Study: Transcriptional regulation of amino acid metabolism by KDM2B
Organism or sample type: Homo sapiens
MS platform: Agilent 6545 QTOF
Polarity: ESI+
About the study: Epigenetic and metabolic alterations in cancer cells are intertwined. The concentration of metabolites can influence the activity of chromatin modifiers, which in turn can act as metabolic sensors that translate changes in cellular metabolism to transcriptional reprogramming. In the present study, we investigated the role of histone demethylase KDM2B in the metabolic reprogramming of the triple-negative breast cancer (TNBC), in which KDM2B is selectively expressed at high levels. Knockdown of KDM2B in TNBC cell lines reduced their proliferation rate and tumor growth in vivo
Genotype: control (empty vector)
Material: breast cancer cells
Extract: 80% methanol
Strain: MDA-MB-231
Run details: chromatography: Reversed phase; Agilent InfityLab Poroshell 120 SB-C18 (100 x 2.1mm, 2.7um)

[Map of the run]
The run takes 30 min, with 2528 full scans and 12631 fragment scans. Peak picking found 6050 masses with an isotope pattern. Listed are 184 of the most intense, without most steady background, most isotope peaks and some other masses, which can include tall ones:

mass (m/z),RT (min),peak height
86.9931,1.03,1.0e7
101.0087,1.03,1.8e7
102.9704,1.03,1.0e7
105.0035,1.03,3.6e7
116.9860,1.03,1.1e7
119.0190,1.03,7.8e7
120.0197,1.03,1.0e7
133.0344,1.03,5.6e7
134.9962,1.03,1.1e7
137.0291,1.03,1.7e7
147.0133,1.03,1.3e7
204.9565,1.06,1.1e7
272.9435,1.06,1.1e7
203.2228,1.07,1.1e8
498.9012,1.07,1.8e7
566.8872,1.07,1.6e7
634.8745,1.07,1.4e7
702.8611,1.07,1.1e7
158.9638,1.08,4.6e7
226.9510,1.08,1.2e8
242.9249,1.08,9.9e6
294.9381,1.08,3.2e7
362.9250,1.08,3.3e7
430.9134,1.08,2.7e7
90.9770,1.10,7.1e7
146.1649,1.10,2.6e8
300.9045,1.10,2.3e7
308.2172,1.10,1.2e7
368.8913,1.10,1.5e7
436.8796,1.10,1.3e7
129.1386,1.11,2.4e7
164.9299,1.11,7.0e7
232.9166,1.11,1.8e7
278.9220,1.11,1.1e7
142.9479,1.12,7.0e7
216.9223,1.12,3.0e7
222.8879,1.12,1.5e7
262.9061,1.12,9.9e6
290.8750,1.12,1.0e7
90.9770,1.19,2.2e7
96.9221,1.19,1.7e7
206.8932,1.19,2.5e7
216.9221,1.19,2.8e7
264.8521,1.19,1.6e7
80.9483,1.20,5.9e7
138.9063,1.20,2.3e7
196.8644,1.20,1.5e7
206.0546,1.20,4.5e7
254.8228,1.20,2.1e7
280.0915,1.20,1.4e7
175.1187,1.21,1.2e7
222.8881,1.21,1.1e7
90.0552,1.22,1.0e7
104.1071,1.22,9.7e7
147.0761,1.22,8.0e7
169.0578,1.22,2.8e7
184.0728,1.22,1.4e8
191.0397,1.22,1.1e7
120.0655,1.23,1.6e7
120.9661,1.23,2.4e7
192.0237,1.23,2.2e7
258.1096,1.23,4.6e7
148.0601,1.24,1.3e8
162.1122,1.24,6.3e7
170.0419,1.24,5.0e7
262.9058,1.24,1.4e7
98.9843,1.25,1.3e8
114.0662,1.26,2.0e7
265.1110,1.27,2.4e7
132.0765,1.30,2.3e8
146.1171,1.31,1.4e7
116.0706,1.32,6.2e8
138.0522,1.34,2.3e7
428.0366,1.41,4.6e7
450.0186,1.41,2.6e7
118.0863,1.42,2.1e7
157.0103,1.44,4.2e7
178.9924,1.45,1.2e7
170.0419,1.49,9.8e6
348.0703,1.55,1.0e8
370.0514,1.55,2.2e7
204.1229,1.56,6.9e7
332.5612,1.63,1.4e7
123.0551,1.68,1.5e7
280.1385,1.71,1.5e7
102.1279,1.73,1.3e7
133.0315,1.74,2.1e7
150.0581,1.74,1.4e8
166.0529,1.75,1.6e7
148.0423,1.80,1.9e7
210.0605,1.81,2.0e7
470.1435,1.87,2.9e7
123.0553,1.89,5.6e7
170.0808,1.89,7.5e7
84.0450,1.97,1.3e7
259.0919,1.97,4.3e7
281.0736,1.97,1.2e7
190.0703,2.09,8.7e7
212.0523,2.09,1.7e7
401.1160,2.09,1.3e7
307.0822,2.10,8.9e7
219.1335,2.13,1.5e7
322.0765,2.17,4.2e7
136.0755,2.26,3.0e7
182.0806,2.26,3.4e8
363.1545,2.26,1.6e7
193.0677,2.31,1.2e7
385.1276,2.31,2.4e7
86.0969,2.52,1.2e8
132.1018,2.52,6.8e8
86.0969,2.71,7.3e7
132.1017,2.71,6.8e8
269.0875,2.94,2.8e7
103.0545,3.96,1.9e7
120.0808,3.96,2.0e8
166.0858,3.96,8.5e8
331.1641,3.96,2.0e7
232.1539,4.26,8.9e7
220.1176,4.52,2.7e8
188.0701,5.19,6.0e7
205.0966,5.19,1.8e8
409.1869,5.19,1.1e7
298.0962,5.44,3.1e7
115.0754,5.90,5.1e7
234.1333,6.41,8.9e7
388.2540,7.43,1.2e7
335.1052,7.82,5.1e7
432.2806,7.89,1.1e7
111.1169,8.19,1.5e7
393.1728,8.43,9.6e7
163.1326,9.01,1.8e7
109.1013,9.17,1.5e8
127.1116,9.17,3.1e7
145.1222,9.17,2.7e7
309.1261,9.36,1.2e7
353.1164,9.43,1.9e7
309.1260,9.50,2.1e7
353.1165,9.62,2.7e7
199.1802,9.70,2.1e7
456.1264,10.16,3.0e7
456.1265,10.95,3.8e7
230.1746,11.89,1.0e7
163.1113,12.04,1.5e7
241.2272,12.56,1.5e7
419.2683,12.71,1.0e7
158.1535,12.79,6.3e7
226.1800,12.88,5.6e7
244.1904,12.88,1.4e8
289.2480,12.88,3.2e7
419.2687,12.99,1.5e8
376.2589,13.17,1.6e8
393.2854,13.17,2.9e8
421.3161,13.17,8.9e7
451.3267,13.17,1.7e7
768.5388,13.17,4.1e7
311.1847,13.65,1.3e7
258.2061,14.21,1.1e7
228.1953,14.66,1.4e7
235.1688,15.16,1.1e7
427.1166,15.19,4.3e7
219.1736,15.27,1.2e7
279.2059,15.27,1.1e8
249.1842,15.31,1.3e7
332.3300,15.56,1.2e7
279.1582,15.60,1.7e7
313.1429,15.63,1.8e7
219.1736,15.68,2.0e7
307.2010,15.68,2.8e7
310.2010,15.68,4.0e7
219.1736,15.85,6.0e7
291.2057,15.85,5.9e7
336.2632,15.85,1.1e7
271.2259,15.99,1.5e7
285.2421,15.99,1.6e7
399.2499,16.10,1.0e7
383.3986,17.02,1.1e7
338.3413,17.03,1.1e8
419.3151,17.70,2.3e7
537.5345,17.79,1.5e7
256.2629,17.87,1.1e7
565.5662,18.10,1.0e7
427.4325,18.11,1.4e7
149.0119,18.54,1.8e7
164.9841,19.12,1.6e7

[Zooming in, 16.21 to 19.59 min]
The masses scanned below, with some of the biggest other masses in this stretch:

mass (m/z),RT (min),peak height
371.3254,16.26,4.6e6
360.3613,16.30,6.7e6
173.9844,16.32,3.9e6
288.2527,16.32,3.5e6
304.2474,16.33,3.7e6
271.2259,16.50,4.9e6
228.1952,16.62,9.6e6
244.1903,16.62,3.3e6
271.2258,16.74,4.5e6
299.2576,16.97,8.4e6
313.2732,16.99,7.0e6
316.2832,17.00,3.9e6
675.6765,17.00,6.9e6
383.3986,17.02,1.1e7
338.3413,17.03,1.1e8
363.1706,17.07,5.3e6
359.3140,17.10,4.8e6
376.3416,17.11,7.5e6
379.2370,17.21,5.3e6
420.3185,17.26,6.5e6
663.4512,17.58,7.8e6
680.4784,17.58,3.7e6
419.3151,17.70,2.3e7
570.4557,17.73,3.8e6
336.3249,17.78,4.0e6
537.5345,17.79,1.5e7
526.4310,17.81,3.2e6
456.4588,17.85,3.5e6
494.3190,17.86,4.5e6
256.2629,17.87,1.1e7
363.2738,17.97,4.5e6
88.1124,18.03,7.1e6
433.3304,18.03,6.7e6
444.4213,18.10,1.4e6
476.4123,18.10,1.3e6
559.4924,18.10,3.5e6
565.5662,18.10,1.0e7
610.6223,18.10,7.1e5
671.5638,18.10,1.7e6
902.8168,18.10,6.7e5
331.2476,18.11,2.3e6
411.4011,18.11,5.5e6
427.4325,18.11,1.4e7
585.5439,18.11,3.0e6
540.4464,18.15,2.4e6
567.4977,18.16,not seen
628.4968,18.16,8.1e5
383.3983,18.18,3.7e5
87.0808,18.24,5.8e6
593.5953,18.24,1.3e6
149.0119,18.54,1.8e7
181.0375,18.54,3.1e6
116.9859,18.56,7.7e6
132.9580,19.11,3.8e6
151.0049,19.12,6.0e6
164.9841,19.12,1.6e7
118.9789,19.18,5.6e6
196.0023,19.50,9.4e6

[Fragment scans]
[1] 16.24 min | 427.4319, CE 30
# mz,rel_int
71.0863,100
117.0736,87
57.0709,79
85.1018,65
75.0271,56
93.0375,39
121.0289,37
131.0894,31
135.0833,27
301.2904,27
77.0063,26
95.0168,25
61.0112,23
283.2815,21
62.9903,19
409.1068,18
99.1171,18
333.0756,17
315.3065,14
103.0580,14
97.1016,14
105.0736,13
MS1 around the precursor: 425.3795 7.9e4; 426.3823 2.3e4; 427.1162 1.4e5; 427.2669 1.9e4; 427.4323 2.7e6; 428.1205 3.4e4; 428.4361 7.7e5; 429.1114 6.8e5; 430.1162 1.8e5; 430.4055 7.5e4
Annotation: Fragments with one fitting formula: 99.1171 C7H15+, 97.1016 C7H13+, 85.1018 C6H13+, 71.0863 C5H11+. No formula scored well. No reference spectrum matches.

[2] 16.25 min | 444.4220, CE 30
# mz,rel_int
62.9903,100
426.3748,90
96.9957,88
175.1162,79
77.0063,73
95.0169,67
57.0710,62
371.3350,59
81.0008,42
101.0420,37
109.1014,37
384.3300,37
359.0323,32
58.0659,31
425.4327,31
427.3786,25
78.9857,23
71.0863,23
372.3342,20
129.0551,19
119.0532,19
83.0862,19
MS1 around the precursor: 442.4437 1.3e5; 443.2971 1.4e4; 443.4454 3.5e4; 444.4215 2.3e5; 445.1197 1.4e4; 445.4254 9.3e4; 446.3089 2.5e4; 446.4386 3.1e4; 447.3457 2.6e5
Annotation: Fragments with one fitting formula: 129.0551 C6H9O3+, 109.1014 C8H13+, 83.0862 C6H11+, 71.0863 C5H11+. No formula scored well. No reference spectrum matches.

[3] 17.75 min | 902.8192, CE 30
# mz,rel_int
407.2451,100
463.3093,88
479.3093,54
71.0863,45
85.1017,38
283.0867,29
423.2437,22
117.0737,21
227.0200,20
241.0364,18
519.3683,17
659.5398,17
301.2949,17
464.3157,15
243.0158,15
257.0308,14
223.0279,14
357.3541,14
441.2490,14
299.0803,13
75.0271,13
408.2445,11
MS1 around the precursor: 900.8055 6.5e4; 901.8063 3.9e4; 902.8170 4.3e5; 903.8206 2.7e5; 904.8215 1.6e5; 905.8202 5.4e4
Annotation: Fragments with one fitting formula: 85.1017 C6H13+, 71.0863 C5H11+. No formula scored well. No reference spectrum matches.

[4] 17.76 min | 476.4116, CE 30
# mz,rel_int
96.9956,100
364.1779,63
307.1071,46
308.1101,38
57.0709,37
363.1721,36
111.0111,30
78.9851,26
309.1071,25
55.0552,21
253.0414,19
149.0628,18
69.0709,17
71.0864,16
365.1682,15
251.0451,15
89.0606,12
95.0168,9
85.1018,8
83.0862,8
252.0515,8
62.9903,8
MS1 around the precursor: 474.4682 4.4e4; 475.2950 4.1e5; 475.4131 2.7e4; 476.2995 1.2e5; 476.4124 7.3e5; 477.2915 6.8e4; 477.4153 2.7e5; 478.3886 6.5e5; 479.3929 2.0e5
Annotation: Fragments with one fitting formula: 85.1018 C6H13+, 83.0862 C6H11+. No formula scored well. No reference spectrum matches.

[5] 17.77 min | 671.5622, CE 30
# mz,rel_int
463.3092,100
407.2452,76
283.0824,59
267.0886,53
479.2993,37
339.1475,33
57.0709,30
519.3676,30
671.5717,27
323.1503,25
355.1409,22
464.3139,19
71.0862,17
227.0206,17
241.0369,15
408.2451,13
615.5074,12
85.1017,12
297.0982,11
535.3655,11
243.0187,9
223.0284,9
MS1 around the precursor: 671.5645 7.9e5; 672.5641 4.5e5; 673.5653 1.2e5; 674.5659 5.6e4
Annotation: Fragments with one fitting formula: 85.1017 C6H13+, 71.0862 C5H11+. No formula scored well. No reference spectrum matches.

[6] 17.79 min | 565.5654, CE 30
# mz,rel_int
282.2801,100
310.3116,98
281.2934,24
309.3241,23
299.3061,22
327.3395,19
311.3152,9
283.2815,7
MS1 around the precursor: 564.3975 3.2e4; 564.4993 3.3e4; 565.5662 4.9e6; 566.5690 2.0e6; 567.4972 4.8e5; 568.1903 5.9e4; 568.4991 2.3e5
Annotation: [M+H]+ of C36H72N2O2; probably N-[2-(hexadecanoylamino)ethyl]octadecanamide, CCCCCCCCCCCCCCCCCC(=O)NCCNC(=O)CCCCCCCCCCCCCCC or a near isomer. Confidence 0.73.
Peak formulas, by exact mass:
- m/z 282.2801 C18H36NO+
- m/z 299.3061 C18H39N2O+
- m/z 310.3116 C20H40NO+

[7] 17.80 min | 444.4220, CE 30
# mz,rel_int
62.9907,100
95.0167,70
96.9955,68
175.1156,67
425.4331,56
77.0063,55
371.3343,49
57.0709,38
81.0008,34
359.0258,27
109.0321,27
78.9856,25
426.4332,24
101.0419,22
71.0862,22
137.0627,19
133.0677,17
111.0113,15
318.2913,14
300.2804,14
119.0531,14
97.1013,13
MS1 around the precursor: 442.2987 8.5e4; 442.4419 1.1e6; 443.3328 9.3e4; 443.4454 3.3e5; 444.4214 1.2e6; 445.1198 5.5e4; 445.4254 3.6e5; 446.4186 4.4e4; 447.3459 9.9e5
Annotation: Fragments with one fitting formula: 97.1013 C7H13+, 71.0862 C5H11+. No formula scored well. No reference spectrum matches.

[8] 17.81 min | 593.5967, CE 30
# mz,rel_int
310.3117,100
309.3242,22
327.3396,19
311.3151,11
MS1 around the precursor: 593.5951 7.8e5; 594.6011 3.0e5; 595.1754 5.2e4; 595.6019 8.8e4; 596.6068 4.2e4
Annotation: [M+H]+ of C38H76N2O2; probably CCCCCCCCCCCCCCCCCC(=O)NCCNC(=O)CCCCCCCCCCCCCCCCC or a near isomer. Confidence 0.75. Likely class: Fatty Acyls.
Peak formulas, by exact mass:
- m/z 310.3117 C20H40NO+

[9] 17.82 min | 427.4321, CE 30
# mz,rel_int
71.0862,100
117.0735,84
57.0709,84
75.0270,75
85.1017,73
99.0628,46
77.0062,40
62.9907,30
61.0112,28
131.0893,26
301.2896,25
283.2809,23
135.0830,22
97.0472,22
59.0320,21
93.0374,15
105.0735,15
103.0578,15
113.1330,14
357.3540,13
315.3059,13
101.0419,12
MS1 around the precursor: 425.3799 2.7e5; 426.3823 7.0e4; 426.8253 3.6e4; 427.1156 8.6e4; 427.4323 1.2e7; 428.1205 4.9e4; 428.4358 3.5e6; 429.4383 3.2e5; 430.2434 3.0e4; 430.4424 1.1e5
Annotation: Fragments with one fitting formula: 113.1330 C8H17+, 85.1017 C6H13+, 71.0862 C5H11+. No formula scored well. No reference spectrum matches.

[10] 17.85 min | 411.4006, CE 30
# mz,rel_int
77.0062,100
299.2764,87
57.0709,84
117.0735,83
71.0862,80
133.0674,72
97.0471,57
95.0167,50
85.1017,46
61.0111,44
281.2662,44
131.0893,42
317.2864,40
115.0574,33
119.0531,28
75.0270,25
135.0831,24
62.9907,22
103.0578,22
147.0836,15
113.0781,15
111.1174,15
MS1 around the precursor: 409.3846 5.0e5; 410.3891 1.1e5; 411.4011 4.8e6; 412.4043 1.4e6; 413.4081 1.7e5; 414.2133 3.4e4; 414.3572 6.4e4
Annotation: Fragments with one fitting formula: 111.1174 C8H15+, 85.1017 C6H13+, 71.0862 C5H11+. No formula scored well. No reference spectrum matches.

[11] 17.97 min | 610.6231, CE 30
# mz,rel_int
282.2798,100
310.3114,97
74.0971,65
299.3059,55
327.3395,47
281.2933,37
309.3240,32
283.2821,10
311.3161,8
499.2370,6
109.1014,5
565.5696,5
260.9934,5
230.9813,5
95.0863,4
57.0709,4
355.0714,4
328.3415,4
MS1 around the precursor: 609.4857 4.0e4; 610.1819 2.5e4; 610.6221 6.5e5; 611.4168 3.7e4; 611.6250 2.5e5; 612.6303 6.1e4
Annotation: Composition C38H80N3O2+; not identified further. Another ion of the same compound would help confirm this. Confidence 0.98.
Peak formulas, by exact mass:
- m/z 57.0709 C4H9+
- m/z 74.0971 C4H12N+
- m/z 95.0863 C7H11+
- m/z 109.1014 C8H13+
- m/z 282.2798 C18H36NO+
- m/z 299.3059 C18H39N2O+
- m/z 310.3114 C20H40NO+
- m/z 565.5696 C36H73N2O2+ loss of C2H7N

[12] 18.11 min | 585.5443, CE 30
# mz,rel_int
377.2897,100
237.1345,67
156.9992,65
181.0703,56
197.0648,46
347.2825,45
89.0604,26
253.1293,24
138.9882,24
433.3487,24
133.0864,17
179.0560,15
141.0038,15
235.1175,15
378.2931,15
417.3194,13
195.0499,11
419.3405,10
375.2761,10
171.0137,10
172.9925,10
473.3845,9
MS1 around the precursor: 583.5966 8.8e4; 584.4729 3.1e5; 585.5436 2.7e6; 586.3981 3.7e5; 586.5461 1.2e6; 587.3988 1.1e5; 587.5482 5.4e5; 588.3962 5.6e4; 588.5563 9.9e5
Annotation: Fragments with one fitting formula: 133.0864 C6H13O3+, 89.0604 C4H9O2+. Possible markers: 133.0864 (polyethylene glycol unit), 89.0604 (polyethylene glycol unit). No formula scored well. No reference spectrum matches.

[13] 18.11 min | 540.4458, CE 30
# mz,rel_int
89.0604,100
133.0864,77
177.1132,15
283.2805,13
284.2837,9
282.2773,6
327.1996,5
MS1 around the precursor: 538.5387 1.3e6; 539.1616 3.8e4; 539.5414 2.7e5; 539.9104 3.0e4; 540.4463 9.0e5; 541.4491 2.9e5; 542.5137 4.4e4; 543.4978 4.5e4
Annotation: Ion C28H62NO8+, likely [M+NH4]+ of C28H58O8; structure open. A better scan would help confirm this. Confidence 0.87.
Ranked candidates for C28H58O8 [M+NH4]+:
- CCCCCCCCCCCCCCOCCOCCOCCOCCOCCOCCOCCO, p=0.31
- CCCCCCCCCCCCC(C)OCCOCCOCCOCCOCCOCCOCCO (in silico), p=0.07
- none of these, p=0.62

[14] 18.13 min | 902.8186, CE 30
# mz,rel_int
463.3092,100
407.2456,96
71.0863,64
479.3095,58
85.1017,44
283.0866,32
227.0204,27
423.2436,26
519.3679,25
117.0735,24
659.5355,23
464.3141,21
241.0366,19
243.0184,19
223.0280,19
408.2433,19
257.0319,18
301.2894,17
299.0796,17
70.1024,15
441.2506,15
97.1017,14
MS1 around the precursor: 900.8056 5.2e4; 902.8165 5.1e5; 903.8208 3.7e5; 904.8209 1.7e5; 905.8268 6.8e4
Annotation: Fragments with one fitting formula: 97.1017 C7H13+, 85.1017 C6H13+, 71.0863 C5H11+. No formula scored well. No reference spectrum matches.

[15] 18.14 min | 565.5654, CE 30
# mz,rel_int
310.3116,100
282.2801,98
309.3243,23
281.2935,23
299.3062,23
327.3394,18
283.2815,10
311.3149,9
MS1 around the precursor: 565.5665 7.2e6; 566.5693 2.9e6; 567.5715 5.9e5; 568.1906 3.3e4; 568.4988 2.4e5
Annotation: [M+H]+ of C36H72N2O2; probably N-[2-(hexadecanoylamino)ethyl]octadecanamide, CCCCCCCCCCCCCCCCCC(=O)NCCNC(=O)CCCCCCCCCCCCCCC or a near isomer. Confidence 0.73.
Peak formulas, by exact mass:
- m/z 282.2801 C18H36NO+
- m/z 299.3062 C18H39N2O+
- m/z 310.3116 C20H40NO+

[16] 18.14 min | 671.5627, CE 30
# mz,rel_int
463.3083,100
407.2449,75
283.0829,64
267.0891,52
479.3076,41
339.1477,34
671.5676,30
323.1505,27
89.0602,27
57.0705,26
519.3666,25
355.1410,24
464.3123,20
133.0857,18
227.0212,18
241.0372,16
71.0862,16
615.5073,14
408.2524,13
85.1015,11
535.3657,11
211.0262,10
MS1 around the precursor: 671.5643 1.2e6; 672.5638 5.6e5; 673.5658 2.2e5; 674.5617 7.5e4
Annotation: Tentative composition C40H79O5S+. This spectrum alone may not be enough to confirm it. Some main peaks are unassigned, so the spectrum may be mixed.

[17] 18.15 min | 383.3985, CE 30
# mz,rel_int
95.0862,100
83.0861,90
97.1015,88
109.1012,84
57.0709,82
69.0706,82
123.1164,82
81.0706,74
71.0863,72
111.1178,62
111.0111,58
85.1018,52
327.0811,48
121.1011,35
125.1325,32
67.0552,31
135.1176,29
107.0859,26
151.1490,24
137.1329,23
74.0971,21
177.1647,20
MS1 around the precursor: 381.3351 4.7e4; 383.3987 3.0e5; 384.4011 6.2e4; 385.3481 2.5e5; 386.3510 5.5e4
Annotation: Tentatively the lipid FA 24:1 amide (C24H47NO, [M+NH4]+). Another ion of the same compound would help confirm this. Confidence 0.56.
Peak formulas, by exact mass:
- m/z 57.0709 C4H9+
- m/z 67.0552 C5H7+
- m/z 69.0706 C5H9+
- m/z 71.0863 C5H11+
- m/z 74.0971 C4H12N+
- m/z 81.0706 C6H9+
- m/z 83.0861 C6H11+
- m/z 85.1018 C6H13+
- m/z 95.0862 C7H11+
- m/z 97.1015 C7H13+
- m/z 107.0859 C8H11+
- m/z 109.1012 C8H13+
- m/z 111.1178 C8H15+
- m/z 121.1011 C9H13+
- m/z 123.1164 C9H15+
- m/z 125.1325 C9H17+
- m/z 135.1176 C10H15+
- m/z 137.1329 C10H17+
- m/z 151.1490 C11H19+
- m/z 177.1647 C13H21+

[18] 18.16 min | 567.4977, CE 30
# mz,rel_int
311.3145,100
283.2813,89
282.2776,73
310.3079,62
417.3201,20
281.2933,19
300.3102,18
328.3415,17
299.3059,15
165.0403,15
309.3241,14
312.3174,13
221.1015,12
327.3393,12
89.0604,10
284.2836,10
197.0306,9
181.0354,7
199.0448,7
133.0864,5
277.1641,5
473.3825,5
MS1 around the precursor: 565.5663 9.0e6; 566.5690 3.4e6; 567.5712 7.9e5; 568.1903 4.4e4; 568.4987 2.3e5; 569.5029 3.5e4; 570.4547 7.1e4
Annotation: Fragments with one fitting formula: 133.0864 C6H13O3+, 89.0604 C4H9O2+. No formula scored well. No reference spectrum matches.

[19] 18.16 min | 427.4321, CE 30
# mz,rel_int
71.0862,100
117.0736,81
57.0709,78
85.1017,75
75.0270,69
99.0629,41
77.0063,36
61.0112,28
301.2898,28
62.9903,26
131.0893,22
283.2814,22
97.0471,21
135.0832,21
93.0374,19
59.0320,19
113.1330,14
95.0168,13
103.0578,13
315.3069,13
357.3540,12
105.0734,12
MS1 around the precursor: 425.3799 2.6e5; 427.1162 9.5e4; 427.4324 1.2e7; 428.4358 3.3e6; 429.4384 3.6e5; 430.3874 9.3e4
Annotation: Fragments with one fitting formula: 113.1330 C8H17+, 85.1017 C6H13+, 71.0862 C5H11+. No formula scored well. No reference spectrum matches.

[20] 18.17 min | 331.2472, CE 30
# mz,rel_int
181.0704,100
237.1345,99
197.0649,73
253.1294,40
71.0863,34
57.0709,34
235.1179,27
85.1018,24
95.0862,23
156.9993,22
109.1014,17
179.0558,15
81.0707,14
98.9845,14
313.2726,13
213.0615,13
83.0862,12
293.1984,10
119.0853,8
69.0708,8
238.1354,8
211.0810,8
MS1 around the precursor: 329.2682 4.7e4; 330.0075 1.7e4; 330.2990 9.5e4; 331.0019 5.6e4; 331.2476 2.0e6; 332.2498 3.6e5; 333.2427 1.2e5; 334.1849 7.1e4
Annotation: Tentative composition C18H35O5+. This spectrum alone may not be enough to confirm it. Some main peaks are unassigned, so the spectrum may be mixed.

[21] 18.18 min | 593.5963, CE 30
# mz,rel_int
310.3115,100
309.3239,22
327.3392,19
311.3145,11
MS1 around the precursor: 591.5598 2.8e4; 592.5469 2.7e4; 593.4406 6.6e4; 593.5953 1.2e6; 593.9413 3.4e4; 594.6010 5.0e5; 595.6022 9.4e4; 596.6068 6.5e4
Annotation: [M+H]+ of C38H76N2O2; probably CCCCCCCCCCCCCCCCCC(=O)NCCNC(=O)CCCCCCCCCCCCCCCCC or a near isomer. Confidence 0.75.
Peak formulas, by exact mass:
- m/z 310.3115 C20H40NO+
- m/z 327.3392 C20H43N2O+

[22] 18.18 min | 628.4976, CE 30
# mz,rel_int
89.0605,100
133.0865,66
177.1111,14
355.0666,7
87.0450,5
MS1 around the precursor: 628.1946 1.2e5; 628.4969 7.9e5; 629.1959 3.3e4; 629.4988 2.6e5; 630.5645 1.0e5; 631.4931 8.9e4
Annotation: Tentatively CCCCCCCCCCCCCCOCCOCCOCCOCCOCCOCCOCCOCCOCCO or a related isomer (C32H66O10, [M+NH4]+). Confidence 0.64.
Peak formulas, by exact mass:
- m/z 87.0450 C4H7O2+
- m/z 89.0605 C4H9O2+
- m/z 133.0865 C6H13O3+

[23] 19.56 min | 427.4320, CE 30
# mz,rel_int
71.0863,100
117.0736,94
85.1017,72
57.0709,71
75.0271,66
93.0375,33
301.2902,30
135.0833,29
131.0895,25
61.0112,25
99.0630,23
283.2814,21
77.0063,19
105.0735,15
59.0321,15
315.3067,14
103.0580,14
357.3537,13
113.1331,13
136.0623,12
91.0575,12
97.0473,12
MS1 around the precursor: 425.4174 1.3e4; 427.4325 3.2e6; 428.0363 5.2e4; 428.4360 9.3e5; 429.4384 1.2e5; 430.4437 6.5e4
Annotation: Fragments with one fitting formula: 136.0623 C5H6N5+, 113.1331 C8H17+, 85.1017 C6H13+, 71.0863 C5H11+. Ranked ion formulas (unconfirmed): C28H59S+, score 0.11. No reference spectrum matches.

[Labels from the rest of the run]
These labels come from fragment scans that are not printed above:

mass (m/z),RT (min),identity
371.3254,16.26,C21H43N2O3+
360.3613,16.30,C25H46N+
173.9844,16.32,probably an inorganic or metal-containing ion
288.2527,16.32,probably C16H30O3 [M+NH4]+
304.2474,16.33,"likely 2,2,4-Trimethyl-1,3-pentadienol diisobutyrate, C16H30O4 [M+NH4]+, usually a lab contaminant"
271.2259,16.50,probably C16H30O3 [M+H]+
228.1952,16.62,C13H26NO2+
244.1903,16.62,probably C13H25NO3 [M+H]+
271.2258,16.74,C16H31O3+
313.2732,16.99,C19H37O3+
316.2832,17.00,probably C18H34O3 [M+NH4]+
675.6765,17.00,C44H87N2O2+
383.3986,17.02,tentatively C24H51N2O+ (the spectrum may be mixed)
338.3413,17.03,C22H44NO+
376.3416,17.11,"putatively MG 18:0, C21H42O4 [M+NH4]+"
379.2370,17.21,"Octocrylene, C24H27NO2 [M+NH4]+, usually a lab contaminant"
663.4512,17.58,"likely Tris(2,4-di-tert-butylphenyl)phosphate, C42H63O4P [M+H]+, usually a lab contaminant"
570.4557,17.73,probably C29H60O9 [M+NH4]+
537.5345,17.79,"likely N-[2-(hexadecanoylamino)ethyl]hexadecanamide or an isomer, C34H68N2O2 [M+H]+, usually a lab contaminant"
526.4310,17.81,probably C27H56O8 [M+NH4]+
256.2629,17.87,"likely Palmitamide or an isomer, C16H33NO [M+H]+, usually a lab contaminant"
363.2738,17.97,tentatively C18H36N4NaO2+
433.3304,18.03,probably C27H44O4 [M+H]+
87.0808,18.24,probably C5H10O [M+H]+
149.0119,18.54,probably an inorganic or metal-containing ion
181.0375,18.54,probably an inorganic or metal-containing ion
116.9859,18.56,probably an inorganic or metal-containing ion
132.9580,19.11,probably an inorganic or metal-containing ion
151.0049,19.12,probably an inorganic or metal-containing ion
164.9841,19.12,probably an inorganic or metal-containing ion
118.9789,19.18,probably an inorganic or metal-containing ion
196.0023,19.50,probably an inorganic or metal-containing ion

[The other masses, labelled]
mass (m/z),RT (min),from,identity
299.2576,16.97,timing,probably [M+H]+ of the molecule that gives 316.2832 (C18H34O3)
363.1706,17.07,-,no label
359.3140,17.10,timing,probably [M+H]+ of the molecule that gives 376.3416 (putatively MG 18:0)
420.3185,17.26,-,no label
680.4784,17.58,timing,"probably [M+NH4]+ of the molecule that gives 663.4512 (likely Tris(2,4-di-tert-butylphenyl)phosphate), usually a lab contaminant"
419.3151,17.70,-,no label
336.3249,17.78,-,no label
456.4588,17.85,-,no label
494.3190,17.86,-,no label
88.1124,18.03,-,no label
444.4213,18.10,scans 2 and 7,no label
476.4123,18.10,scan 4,no label
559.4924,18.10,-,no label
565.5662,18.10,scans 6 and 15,"likely N-[2-(hexadecanoylamino)ethyl]octadecanamide or an isomer, C36H72N2O2 [M+H]+, usually a lab contaminant"
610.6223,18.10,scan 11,probably C38H80N3O2+
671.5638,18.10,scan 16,tentatively C40H79O5S+ (the spectrum may be mixed)
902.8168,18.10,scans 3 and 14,no label
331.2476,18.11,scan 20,tentatively C18H35O5+ (the spectrum may be mixed)
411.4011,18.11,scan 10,no label
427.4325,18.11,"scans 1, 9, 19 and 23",no label
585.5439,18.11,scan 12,no label
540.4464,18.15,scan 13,probably C28H58O8 [M+NH4]+
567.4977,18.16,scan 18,no label
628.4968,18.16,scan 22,"tentatively CCCCCCCCCCCCCCOCCOCCOCCOCCOCCOCCOCCOCCOCCO or an isomer, C32H66O10 [M+NH4]+, usually a lab contaminant"
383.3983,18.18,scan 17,"tentatively FA 24:1 amide, C24H47NO [M+NH4]+, usually a lab contaminant"
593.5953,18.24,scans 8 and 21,"likely CCCCCCCCCCCCCCCCCC(=O)NCCNC(=O)CCCCCCCCCCCCCCCCC or an isomer, C38H76N2O2 [M+H]+, usually a lab contaminant"

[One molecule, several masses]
- At 17.00 min, 2 masses probably come from one molecule, C18H34O3: 316.2832 [M+NH4]+ and 299.2576 [M+H]+.
- At 17.11 min, 2 masses probably come from one molecule, putatively MG 18:0 (C21H42O4): 376.3416 [M+NH4]+ and 359.3140 [M+H]+.
- At 17.58 min, 2 masses probably come from one molecule, likely Tris(2,4-di-tert-butylphenyl)phosphate (C42H63O4P), usually a lab contaminant: 663.4512 [M+H]+ and 680.4784 [M+NH4]+.